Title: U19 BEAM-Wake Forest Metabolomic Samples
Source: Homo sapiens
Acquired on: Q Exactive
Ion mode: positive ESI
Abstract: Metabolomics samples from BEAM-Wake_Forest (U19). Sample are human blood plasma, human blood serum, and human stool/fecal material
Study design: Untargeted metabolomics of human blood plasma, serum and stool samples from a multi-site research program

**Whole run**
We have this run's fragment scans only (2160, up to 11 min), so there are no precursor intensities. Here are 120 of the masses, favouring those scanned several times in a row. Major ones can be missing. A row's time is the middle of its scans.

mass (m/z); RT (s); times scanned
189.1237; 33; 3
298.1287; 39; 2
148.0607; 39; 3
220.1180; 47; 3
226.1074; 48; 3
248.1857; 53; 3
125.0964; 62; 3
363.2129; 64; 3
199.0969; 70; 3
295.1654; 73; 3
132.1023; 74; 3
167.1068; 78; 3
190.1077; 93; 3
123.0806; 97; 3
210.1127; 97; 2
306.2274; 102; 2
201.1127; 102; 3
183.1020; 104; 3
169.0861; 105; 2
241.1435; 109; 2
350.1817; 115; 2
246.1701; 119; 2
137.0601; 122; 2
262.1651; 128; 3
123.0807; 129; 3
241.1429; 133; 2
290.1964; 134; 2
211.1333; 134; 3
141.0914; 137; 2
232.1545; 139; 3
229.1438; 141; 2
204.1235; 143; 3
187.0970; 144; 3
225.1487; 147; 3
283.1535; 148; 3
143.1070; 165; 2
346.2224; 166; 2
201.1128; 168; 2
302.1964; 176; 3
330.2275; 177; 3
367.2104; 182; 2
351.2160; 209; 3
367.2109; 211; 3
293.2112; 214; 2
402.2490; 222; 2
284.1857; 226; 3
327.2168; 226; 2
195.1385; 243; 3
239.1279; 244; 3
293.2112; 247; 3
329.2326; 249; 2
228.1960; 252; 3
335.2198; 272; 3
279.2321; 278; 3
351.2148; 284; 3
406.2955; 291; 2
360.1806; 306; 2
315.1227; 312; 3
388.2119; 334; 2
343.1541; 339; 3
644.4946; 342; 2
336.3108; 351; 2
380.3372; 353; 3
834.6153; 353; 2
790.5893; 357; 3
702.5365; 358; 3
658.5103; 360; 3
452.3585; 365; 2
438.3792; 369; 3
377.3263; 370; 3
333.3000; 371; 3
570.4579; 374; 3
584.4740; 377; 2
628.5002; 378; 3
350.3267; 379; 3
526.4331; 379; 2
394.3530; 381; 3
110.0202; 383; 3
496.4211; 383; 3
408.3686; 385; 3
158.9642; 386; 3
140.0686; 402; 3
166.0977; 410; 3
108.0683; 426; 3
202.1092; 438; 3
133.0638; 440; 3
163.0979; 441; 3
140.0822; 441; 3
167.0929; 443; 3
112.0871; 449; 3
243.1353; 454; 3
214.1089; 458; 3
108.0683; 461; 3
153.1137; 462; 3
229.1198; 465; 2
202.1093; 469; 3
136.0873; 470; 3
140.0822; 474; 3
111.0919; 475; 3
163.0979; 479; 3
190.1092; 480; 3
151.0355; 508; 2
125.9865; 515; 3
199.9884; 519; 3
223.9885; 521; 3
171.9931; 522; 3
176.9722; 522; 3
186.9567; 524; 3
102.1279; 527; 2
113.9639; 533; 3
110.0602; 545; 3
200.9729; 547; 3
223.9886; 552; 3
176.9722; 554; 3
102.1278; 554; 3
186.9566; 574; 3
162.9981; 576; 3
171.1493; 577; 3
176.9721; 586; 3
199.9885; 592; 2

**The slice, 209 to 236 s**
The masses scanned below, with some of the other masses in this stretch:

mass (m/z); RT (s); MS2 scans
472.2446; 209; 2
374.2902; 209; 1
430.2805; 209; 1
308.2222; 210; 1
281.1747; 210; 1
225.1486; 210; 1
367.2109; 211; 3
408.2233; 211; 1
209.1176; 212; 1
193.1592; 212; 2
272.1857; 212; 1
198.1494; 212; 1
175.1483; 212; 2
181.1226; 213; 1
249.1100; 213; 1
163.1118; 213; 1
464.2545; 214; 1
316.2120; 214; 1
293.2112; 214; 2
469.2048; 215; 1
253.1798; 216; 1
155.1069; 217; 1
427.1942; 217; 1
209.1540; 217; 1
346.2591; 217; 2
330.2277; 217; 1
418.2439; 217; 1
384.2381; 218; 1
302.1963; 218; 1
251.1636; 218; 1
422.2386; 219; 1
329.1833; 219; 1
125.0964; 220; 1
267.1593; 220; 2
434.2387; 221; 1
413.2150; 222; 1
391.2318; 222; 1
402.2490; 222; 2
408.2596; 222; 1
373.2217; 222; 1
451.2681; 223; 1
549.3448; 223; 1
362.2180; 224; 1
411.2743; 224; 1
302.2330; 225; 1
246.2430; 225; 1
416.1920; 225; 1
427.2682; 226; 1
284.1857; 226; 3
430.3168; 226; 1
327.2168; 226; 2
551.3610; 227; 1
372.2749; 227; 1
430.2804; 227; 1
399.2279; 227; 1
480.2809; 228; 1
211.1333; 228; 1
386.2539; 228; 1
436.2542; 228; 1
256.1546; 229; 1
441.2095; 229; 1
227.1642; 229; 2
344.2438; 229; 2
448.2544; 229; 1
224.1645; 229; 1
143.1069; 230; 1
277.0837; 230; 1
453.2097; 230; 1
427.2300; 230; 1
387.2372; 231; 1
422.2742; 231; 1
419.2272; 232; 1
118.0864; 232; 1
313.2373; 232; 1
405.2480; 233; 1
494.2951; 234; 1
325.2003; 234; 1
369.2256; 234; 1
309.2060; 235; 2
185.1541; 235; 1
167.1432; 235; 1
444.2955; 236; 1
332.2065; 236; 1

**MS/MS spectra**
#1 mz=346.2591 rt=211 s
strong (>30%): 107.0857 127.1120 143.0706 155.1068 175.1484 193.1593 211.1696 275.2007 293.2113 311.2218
C18H36NO5+; most likely C18H32O5 as [M+NH4]+. No structure assigned.
Peak assignments:
- 107.0857 C8H11+
- 127.1120 C8H15O+
- 143.0706 C7H11O3+
- 155.1068 C9H15O2+
- 175.1484 C13H19+
- 211.1696 C13H23O2+
- 275.2007 C18H27O2+
- 293.2113 C18H29O3+ (2 H2O + NH3 lost)
- 311.2218 C18H31O4+ (H2O + NH3 lost)

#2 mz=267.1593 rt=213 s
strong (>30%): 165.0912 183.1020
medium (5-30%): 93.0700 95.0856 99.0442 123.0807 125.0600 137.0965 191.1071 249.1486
Ion formula C15H23O4+; adduct and structure open.
Peak assignments:
- 93.0700 C7H9+
- 95.0856 C7H11+
- 99.0442 C5H7O2+
- 123.0807 C8H11O+
- 125.0600 C7H9O2+
- 137.0965 C9H13O+
- 165.0912 C10H13O2+
- 183.1020 C10H15O3+ (C5H8O lost)
- 191.1071 C12H15O2+ (C3H8O2 lost)
- 249.1486 C15H21O3+ (H2O lost)

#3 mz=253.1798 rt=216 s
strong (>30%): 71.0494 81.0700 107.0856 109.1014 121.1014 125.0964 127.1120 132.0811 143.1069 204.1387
C15H25O3+; most likely C15H24O3 as [M+H]+. No structure assigned.
Peak assignments:
- 71.0494 C4H7O+
- 81.0700 C6H9+
- 107.0856 C8H11+
- 109.1014 C8H13+
- 121.1014 C9H13+
- 125.0964 C8H13O+
- 127.1120 C8H15O+
- 143.1069 C8H15O2+

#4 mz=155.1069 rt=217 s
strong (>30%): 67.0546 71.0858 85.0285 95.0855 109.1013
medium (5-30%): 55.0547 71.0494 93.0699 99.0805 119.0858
Ion formula C9H15O2+; adduct and structure open.
Peak assignments:
- 55.0547 C4H7+
- 67.0546 C5H7+ (C4H8O2 lost)
- 71.0494 C4H7O+ (C5H8O lost)
- 71.0858 C5H11+ (C4H4O2 lost)
- 85.0285 C4H5O2+ (C5H10 lost)
- 93.0699 C7H9+ (C2H6O2 lost)
- 95.0855 C7H11+ (C2H4O2 lost)
- 99.0805 C6H11O+ (C3H4O lost)
- 109.1013 C8H13+ (CH2O2 lost)
- 119.0858 C9H11+ (2 H2O lost)

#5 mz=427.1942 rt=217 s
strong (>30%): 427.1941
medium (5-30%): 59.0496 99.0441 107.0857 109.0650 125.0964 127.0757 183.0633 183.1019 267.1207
C19H32NaO9+; most likely C19H32O9 as [M+Na]+. No structure assigned. A better scan would help confirm this.
Peak assignments:
- 59.0496 C3H7O+
- 99.0441 C5H7O2+
- 107.0857 C8H11+
- 109.0650 C7H9O+
- 125.0964 C8H13O+
- 127.0757 C7H11O2+
- 183.0633 C7H12NaO4+
- 183.1019 C10H15O3+
- 267.1207 C12H20NaO5+
- 427.1941 precursor

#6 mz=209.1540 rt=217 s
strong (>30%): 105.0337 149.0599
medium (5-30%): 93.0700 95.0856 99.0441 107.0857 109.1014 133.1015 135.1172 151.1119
C13H21O2+; most likely C13H20O2 as [M+H]+. No structure assigned.
Peak assignments:
- 93.0700 C7H9+
- 95.0856 C7H11+
- 99.0441 C5H7O2+
- 105.0337 C7H5O+
- 107.0857 C8H11+
- 109.1014 C8H13+
- 133.1015 C10H13+ (C3H8O2 lost)
- 135.1172 C10H15+ (C3H6O2 lost)
- 151.1119 C10H15O+ (C3H6O lost)
Chance of each structure for C13H20O2 [M+H]+:
- 13% CC(=O)C=CC12OC1(C)CCCC2(C)C
- 6% CC1=CC(=O)CC(C)(C)C1C=CC(C)O
- 81% not listed

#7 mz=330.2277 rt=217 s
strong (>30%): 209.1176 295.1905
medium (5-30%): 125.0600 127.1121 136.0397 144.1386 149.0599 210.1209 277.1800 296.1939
Ion formula C17H32NO5+; adduct and structure open.
Peak assignments:
- 125.0600 C7H9O2+
- 127.1121 C8H15O+
- 149.0599 C9H9O2+
- 277.1800 C17H25O3+ (2 H2O + NH3 lost)
- 295.1905 C17H27O4+ (H2O + NH3 lost)

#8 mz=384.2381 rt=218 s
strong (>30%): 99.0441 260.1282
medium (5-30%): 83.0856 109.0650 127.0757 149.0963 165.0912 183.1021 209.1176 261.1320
C20H34NO6+; most likely C20H30O6 as [M+NH4]+. No structure assigned.
Peak assignments:
- 83.0856 C6H11+
- 99.0441 C5H7O2+
- 109.0650 C7H9O+
- 127.0757 C7H11O2+
- 149.0963 C10H13O+
- 165.0912 C10H13O2+
- 183.1021 C10H15O3+
- 209.1176 C12H17O3+

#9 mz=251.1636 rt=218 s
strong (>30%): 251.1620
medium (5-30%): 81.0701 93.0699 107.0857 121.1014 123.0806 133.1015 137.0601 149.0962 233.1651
Candidate ion formulas, none certain: C15H23O3+, score 0.81. Assuming C15H23O3+: assigned ions: 149.0962 C10H13O+, 137.0601 C8H9O2+, 133.1015 C10H13+, 123.0806 C8H11O+, 121.1014 C9H13+, 107.0857 C8H11+, 93.0699 C7H9+, 81.0701 C6H9+. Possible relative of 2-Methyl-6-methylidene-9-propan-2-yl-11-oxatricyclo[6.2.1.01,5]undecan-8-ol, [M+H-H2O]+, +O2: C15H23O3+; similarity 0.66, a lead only.

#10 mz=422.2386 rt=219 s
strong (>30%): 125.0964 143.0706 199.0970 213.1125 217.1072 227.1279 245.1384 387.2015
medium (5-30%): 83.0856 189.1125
Appears at about the same time as scan 5, and together they fit one molecule, C19H32O9, as [M+Na]+ there and [M+NH4]+ here. That would make the ion C19H36NO9+.
Peak assignments:
- 83.0856 C6H11+
- 125.0964 C8H13O+
- 143.0706 C7H11O3+
- 189.1125 C9H17O4+
- 199.0970 C10H15O4+
- 213.1125 C11H17O4+
- 217.1072 C10H17O5+
- 227.1279 C12H19O4+
- 245.1384 C12H21O5+
- 387.2015 C19H31O8+ (H2O + NH3 lost)

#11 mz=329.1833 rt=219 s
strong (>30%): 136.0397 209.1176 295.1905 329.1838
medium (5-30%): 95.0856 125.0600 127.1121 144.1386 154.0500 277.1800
By mass alone: 154.0500 C7H8NO3+, 144.1386 C8H18NO+, 127.1121 C8H15O+, 125.0600 C7H9O2+, 95.0856 C7H11+.

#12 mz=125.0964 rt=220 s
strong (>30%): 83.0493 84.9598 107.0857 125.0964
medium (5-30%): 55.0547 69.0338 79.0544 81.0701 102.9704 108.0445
C8H13O+; most likely C8H12O as [M+H]+. No structure assigned.
Peak assignments:
- 55.0547 C4H7+ (C4H6O lost)
- 69.0338 C4H5O+ (C4H8 lost)
- 79.0544 C6H7+ (C2H6O lost)
- 81.0701 C6H9+ (C2H4O lost)
- 83.0493 C5H7O+ (C3H6 lost)
- 107.0857 C8H11+ (H2O lost)
- 125.0964 precursor

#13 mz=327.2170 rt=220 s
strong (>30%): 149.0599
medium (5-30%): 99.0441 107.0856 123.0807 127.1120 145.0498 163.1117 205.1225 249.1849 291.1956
Ion formula C18H31O5+; adduct and structure open.
Peak assignments:
- 99.0441 C5H7O2+
- 107.0856 C8H11+
- 123.0807 C8H11O+
- 127.1120 C8H15O+
- 145.0498 C6H9O4+
- 149.0599 C9H9O2+
- 163.1117 C11H15O+
- 249.1849 C16H25O2+ (C2H6O3 lost)
- 291.1956 C18H27O3+ (2 H2O lost)

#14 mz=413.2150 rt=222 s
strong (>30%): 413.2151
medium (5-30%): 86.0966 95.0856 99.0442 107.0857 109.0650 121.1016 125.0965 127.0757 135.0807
By mass alone: 135.0807 C9H11O+, 127.0757 C7H11O2+, 125.0965 C8H13O+, 121.1016 C9H13+, 109.0650 C7H9O+, 107.0857 C8H11+, 99.0442 C5H7O2+, 95.0856 C7H11+, 86.0966 C5H12N+.

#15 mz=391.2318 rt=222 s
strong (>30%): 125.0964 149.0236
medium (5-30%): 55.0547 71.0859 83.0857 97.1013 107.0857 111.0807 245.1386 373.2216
Ion formula probably C19H35O8+.
Peak assignments:
- 55.0547 C4H7+
- 71.0859 C5H11+
- 83.0857 C6H11+
- 97.1013 C7H13+
- 107.0857 C8H11+
- 111.0807 C7H11O+
- 125.0964 C8H13O+
- 149.0236 C8H5O3+
- 245.1386 C12H21O5+
- 373.2216 C19H33O7+ (H2O lost)

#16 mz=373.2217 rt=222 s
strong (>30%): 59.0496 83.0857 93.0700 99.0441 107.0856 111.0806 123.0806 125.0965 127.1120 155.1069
C19H33O7+; most likely C19H32O7 as [M+H]+. No structure assigned.
Peak assignments:
- 59.0496 C3H7O+
- 83.0857 C6H11+
- 93.0700 C7H9+
- 99.0441 C5H7O2+
- 107.0856 C8H11+
- 111.0806 C7H11O+
- 123.0806 C8H11O+
- 125.0965 C8H13O+
- 127.1120 C8H15O+
- 155.1069 C9H15O2+

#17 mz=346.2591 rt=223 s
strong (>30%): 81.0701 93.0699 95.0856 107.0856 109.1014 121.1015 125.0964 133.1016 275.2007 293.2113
Ion formula C18H36NO5+; adduct and structure open. Class: Fatty Acyls.
Peak assignments:
- 81.0701 C6H9+
- 93.0699 C7H9+
- 95.0856 C7H11+
- 107.0856 C8H11+
- 109.1014 C8H13+
- 121.1015 C9H13+
- 125.0964 C8H13O+
- 133.1016 C10H13+
- 275.2007 C18H27O2+
- 293.2113 C18H29O3+ (2 H2O + NH3 lost)

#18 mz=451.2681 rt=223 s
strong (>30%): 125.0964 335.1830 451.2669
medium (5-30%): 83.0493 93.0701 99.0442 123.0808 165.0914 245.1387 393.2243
Ion formula probably C23H40NaO7+. Another ion of the same compound would help confirm this.
Peak assignments:
- 83.0493 C5H7O+
- 93.0701 C7H9+
- 99.0442 C5H7O2+
- 123.0808 C8H11O+
- 125.0964 C8H13O+
- 165.0914 C10H13O2+
- 245.1387 C12H21O5+
- 335.1830 C17H28NaO5+
- 393.2243 C20H34NaO6+ (C3H6O lost)
- 451.2669 precursor

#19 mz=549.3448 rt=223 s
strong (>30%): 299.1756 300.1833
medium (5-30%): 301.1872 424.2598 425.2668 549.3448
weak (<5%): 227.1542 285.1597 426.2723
Ion formula probably C32H45N4O4+. Class: Tetrapyrroles and derivatives. A better scan would help confirm this.
Peak assignments:
- 299.1756 C18H23N2O2+
- 300.1833 C18H24N2O2+•
- 424.2598 C25H34N3O3+
- 549.3448 precursor

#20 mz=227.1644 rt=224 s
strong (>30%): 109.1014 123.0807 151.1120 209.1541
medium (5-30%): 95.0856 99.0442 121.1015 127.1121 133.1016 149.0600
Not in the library, but it fragments like 7-methylidene-10-oxo-4-propan-2-ylundec-5-enoic acid (C=C(C=CC(CCC(=O)O)C(C)C)CCC(C)=O) offset by -26.0157 = -C2H2. Ion C13H23O3+, neutral C13H22O3. The link is tentative.
Peak assignments:
- 95.0856 C7H11+
- 99.0442 C5H7O2+
- 109.1014 C8H13+
- 121.1015 C9H13+
- 123.0807 C8H11O+
- 127.1121 C8H15O+
- 133.1016 C10H13+
- 151.1120 C10H15O+ (C3H8O2 lost)
- 209.1541 C13H21O2+ (H2O lost)

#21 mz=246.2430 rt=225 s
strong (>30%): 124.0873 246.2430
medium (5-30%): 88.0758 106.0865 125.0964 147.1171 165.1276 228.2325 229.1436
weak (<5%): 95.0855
Ion formula C14H32NO2+; adduct and structure open.

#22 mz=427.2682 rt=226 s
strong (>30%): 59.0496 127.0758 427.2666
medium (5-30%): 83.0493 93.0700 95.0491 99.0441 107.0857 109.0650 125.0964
Tentatively the lipid MG 18:1;O3 (C21H40O7, [M+Na]+). Another ion of the same compound would help confirm this.
Peak assignments:
- 59.0496 C3H7O+
- 83.0493 C5H7O+
- 93.0700 C7H9+
- 95.0491 C6H7O+
- 99.0441 C5H7O2+
- 107.0857 C8H11+
- 109.0650 C7H9O+
- 125.0964 C8H13O+
- 127.0758 C7H11O2+
- 427.2666 precursor

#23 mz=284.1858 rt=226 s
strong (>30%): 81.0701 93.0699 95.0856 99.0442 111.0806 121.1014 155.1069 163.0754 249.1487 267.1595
Ion formula C15H26NO4+; adduct and structure open.
Peak assignments:
- 81.0701 C6H9+
- 93.0699 C7H9+
- 95.0856 C7H11+
- 99.0442 C5H7O2+
- 111.0806 C7H11O+
- 121.1014 C9H13+
- 155.1069 C9H15O2+
- 249.1487 C15H21O3+ (H2O + NH3 lost)
- 267.1595 C15H23O4+ (NH3 lost)

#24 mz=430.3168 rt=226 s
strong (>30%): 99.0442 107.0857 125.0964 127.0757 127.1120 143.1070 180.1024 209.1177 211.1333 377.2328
Ion formula probably C23H44NO6+.
Peak assignments:
- 99.0442 C5H7O2+
- 107.0857 C8H11+
- 125.0964 C8H13O+
- 127.0757 C7H11O2+
- 127.1120 C8H15O+
- 143.1070 C8H15O2+
- 180.1024 C10H14NO2+
- 209.1177 C12H17O3+
- 211.1333 C12H19O3+

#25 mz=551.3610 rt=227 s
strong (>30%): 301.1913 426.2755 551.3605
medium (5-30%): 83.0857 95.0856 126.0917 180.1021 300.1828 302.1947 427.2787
Ion formula probably C32H47N4O4+.
Peak assignments:
- 83.0857 C6H11+
- 95.0856 C7H11+
- 126.0917 C7H12NO+
- 180.1021 C10H14NO2+
- 300.1828 C18H24N2O2+•
- 301.1913 C18H25N2O2+
- 426.2755 C25H36N3O3+
- 551.3605 precursor

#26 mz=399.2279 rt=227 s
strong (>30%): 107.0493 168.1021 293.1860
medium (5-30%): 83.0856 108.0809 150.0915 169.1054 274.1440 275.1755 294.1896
C23H31N2O4+; most likely C23H30N2O4 as [M+H]+. No structure assigned.
Peak assignments:
- 83.0856 C6H11+
- 107.0493 C7H7O+
- 108.0809 C7H10N+
- 150.0915 C9H12NO+
- 168.1021 C9H14NO2+
- 274.1440 C16H20NO3+
- 275.1755 C16H23N2O2+
- 293.1860 C16H25N2O3+

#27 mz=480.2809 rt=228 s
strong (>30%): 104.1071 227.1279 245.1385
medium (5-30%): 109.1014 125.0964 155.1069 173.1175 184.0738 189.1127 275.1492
Ion formula C22H42NO10+; adduct and structure open. A better scan would help confirm this.
Peak assignments:
- 109.1014 C8H13+
- 125.0964 C8H13O+
- 155.1069 C9H15O2+
- 173.1175 C9H17O3+
- 189.1127 C9H17O4+
- 227.1279 C12H19O4+
- 245.1385 C12H21O5+
- 275.1492 C13H23O6+

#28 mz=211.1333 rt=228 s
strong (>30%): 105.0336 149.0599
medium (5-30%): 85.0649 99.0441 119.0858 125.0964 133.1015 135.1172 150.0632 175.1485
Ion formula C12H19O3+; adduct and structure open.
Peak assignments:
- 85.0649 C5H9O+
- 99.0441 C5H7O2+
- 105.0336 C7H5O+
- 119.0858 C9H11+ (C3H8O3 lost)
- 125.0964 C8H13O+ (C4H6O2 lost)
- 133.1015 C10H13+ (C2H6O3 lost)
- 135.1172 C10H15+ (C2H4O3 lost)
- 149.0599 C9H9O2+

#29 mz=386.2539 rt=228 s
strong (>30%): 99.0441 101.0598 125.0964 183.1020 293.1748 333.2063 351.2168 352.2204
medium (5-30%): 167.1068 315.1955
Ion formula probably C20H36NO6+.
Peak assignments:
- 99.0441 C5H7O2+
- 101.0598 C5H9O2+
- 125.0964 C8H13O+
- 167.1068 C10H15O2+
- 183.1020 C10H15O3+
- 293.1748 C17H25O4+
- 315.1955 C20H27O3+
- 333.2063 C20H29O4+ (2 H2O + NH3 lost)
- 351.2168 C20H31O5+ (H2O + NH3 lost)

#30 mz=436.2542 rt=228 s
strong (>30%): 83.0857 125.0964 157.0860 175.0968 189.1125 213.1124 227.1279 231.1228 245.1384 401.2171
Ion formula probably C20H38NO9+.
Peak assignments:
- 83.0857 C6H11+
- 125.0964 C8H13O+
- 157.0860 C8H13O3+
- 175.0968 C8H15O4+
- 189.1125 C9H17O4+
- 213.1124 C11H17O4+
- 227.1279 C12H19O4+
- 231.1228 C11H19O5+
- 245.1384 C12H21O5+
- 401.2171 C20H33O8+ (H2O + NH3 lost)

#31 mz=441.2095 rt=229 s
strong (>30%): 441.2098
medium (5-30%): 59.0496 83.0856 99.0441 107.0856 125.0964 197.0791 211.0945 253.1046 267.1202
Ion formula probably C20H34NaO9+.
Peak assignments:
- 59.0496 C3H7O+
- 83.0856 C6H11+
- 99.0441 C5H7O2+
- 107.0856 C8H11+
- 125.0964 C8H13O+
- 197.0791 C8H14NaO4+
- 211.0945 C9H16NaO4+
- 253.1046 C11H18NaO5+
- 267.1202 C12H20NaO5+
- 441.2098 precursor

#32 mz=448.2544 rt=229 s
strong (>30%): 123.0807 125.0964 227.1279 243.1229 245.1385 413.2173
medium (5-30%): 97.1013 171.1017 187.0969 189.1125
Ion formula probably C21H38NO9+.
Peak assignments:
- 97.1013 C7H13+
- 123.0807 C8H11O+
- 125.0964 C8H13O+
- 171.1017 C9H15O3+
- 187.0969 C9H15O4+
- 189.1125 C9H17O4+
- 227.1279 C12H19O4+
- 243.1229 C12H19O5+
- 245.1385 C12H21O5+
- 413.2173 C21H33O8+ (H2O + NH3 lost)

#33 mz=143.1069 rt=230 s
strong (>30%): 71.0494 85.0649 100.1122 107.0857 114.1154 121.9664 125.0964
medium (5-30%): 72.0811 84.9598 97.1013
C8H15O2+; most likely C8H14O2 as [M+H]+. No structure assigned.
Peak assignments:
- 71.0494 C4H7O+ (C4H8O lost)
- 85.0649 C5H9O+ (C3H6O lost)
- 97.1013 C7H13+ (CH2O2 lost)
- 107.0857 C8H11+ (2 H2O lost)
- 125.0964 C8H13O+ (H2O lost)

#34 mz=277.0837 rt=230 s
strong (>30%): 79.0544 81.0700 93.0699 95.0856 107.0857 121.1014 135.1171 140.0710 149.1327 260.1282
Ion formula probably C13H18KO4+. Another ion of the same compound would help confirm this.
Peak assignments:
- 79.0544 C6H7+
- 81.0700 C6H9+
- 93.0699 C7H9+
- 95.0856 C7H11+
- 107.0857 C8H11+
- 121.1014 C9H13+
- 135.1171 C10H15+
- 149.1327 C11H17+

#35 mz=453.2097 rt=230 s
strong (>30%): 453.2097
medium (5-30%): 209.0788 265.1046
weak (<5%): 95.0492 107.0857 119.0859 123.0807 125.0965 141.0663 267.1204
C21H34NaO9+; most likely C21H34O9 as [M+Na]+. No structure assigned.
Peak assignments:
- 95.0492 C6H7O+
- 107.0857 C8H11+
- 119.0859 C9H11+
- 123.0807 C8H11O+
- 125.0965 C8H13O+
- 209.0788 C9H14NaO4+
- 265.1046 C12H18NaO5+
- 267.1204 C12H20NaO5+
- 453.2097 precursor

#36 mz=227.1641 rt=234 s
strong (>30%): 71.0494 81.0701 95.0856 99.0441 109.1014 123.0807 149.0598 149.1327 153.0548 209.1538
Ion formula C13H23O3+; adduct and structure open.
Peak assignments:
- 71.0494 C4H7O+
- 81.0701 C6H9+
- 95.0856 C7H11+
- 99.0441 C5H7O2+
- 109.1014 C8H13+
- 123.0807 C8H11O+
- 149.1327 C11H17+ (C2H6O3 lost)
- 209.1538 C13H21O2+ (H2O lost)

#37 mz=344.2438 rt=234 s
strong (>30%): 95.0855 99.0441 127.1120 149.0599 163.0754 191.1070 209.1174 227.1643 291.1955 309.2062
C18H34NO5+; most likely C18H30O5 as [M+NH4]+. No structure assigned.
Peak assignments:
- 95.0855 C7H11+
- 99.0441 C5H7O2+
- 127.1120 C8H15O+
- 149.0599 C9H9O2+
- 163.0754 C10H11O2+
- 227.1643 C13H23O3+
- 291.1955 C18H27O3+ (2 H2O + NH3 lost)
- 309.2062 C18H29O4+ (H2O + NH3 lost)

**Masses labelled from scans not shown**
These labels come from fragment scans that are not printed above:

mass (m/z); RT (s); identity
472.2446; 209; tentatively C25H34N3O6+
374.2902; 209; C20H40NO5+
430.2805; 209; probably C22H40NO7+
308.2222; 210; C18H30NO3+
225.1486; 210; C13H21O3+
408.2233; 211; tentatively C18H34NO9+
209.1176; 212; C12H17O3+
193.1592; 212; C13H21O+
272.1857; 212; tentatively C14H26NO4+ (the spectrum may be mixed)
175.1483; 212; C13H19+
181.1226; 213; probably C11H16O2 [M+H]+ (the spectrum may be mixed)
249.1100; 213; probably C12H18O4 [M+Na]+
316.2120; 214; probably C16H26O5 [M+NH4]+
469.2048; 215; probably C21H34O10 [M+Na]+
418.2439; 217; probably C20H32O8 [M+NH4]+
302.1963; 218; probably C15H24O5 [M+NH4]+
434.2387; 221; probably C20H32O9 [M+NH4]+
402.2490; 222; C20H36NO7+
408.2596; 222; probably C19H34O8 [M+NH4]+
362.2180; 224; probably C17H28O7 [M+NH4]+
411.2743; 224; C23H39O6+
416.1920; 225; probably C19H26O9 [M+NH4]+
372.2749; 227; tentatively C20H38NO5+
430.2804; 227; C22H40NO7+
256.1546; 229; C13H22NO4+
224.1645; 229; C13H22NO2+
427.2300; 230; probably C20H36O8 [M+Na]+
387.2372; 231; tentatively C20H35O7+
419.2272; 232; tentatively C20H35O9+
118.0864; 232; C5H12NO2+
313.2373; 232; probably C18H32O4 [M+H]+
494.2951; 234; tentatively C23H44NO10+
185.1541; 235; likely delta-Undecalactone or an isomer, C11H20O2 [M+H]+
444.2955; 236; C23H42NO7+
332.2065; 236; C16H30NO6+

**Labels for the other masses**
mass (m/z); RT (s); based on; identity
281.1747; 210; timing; probably [M+H-H2O]+ of the molecule that gives 316.2120 (C16H26O5)
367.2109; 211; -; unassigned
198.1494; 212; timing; probably [M+NH4]+ of the molecule that gives 181.1226 (C11H16O2)
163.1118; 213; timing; probably [M+H-H2O]+ of the molecule that gives 181.1226 (C11H16O2)
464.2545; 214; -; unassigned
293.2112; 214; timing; probably [M+H-2H2O]+ of the molecule that gives 346.2591 (C18H32O5)
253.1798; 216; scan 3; probably C15H24O3 [M+H]+
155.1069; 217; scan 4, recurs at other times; C9H15O2+ (perhaps background, or a peak's tail)
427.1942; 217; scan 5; probably C19H32O9 [M+Na]+
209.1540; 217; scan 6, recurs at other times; probably C13H20O2 [M+H]+ (perhaps background, or a peak's tail)
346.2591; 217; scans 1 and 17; probably C18H32O5 [M+NH4]+
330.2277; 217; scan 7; C17H32NO5+
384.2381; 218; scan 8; probably C20H30O6 [M+NH4]+
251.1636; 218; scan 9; unassigned
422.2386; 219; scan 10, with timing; probably [M+NH4]+ of the molecule that gives 427.1942 (C19H32O9)
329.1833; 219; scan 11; unassigned
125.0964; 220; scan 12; probably C8H12O [M+H]+
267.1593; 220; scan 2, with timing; probably [M+H-H2O]+ of the molecule that gives 302.1963 (C15H24O5)
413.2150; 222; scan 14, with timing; probably [M+Na]+ of the molecule that gives 408.2596 (C19H34O8)
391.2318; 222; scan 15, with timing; probably [M+H]+ of the molecule that gives 408.2596 (C19H34O8)
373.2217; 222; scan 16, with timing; probably [M+H-H2O]+ of the molecule that gives 408.2596 (C19H34O8)
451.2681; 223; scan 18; tentatively C23H40NaO7+
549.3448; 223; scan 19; tentatively C32H45N4O4+
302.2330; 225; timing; probably [2M+NH4]+ of the molecule that gives 143.1069 (C8H14O2)
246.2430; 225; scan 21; probably C14H32NO2+
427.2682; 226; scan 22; tentatively MG 18:1;O3, C21H40O7 [M+Na]+
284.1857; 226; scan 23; C15H26NO4+
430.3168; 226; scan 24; tentatively C23H44NO6+
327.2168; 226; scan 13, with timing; probably [M+H]+ of the molecule that gives 344.2438 (C18H30O5)
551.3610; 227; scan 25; tentatively C32H47N4O4+
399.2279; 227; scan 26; probably C23H30N2O4 [M+H]+
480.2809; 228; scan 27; probably C22H42NO10+
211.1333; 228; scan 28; C12H19O3+
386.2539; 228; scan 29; tentatively C20H36NO6+
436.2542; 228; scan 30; tentatively C20H38NO9+
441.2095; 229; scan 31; tentatively C20H34NaO9+
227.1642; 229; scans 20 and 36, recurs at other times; C13H23O3+ (perhaps background, or a peak's tail)
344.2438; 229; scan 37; probably C18H30O5 [M+NH4]+
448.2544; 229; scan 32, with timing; probably [M+NH4]+ of the molecule that gives 453.2097 (C21H34O9)
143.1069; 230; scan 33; probably C8H14O2 [M+H]+
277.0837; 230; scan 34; tentatively C13H18KO4+
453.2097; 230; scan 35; probably C21H34O9 [M+Na]+
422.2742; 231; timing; probably [M+NH4]+ of the molecule that gives 427.2300 (C20H36O8)
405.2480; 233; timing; probably [M+H]+ of the molecule that gives 427.2300 (C20H36O8)
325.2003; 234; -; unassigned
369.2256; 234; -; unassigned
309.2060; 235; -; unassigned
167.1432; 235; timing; probably [M+H-H2O]+ of the molecule that gives 185.1541 (likely delta-Undecalactone or an isomer)

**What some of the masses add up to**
- At 213 s, 3 masses probably come from one molecule, C11H16O2: 181.1226 [M+H]+, 198.1494 [M+NH4]+ and 163.1118 [M+H-H2O]+.
- At 214 s, 2 masses probably come from one molecule, C16H26O5: 316.2120 [M+NH4]+ and 281.1747 [M+H-H2O]+.
- At 217 s, 2 masses probably come from one molecule, C19H32O9: 427.1942 [M+Na]+ and 422.2386 [M+NH4]+.
- At 217 s, 2 masses probably come from one molecule, C18H32O5: 346.2591 [M+NH4]+ and 293.2112 [M+H-2H2O]+.
- At 218 s, 2 masses probably come from one molecule, C15H24O5: 302.1963 [M+NH4]+ and 267.1593 [M+H-H2O]+.
- At 222 s, 4 masses probably come from one molecule, C19H34O8: 408.2596 [M+NH4]+, 391.2318 [M+H]+, 413.2150 [M+Na]+ and 373.2217 [M+H-H2O]+.
- At 229 s, 2 masses probably come from one molecule, C18H30O5: 344.2438 [M+NH4]+ and 327.2168 [M+H]+.
- At 230 s, 2 masses probably come from one molecule, C8H14O2: 143.1069 [M+H]+ and 302.2330 [2M+NH4]+.
- At 230 s, 2 masses probably come from one molecule, C21H34O9: 453.2097 [M+Na]+ and 448.2544 [M+NH4]+.
- At 230 s, 3 masses probably come from one molecule, C20H36O8: 427.2300 [M+Na]+, 405.2480 [M+H]+ and 422.2742 [M+NH4]+.
- At 235 s, 2 masses probably come from one molecule, likely delta-Undecalactone or an isomer (C11H20O2): 185.1541 [M+H]+ and 167.1432 [M+H-H2O]+.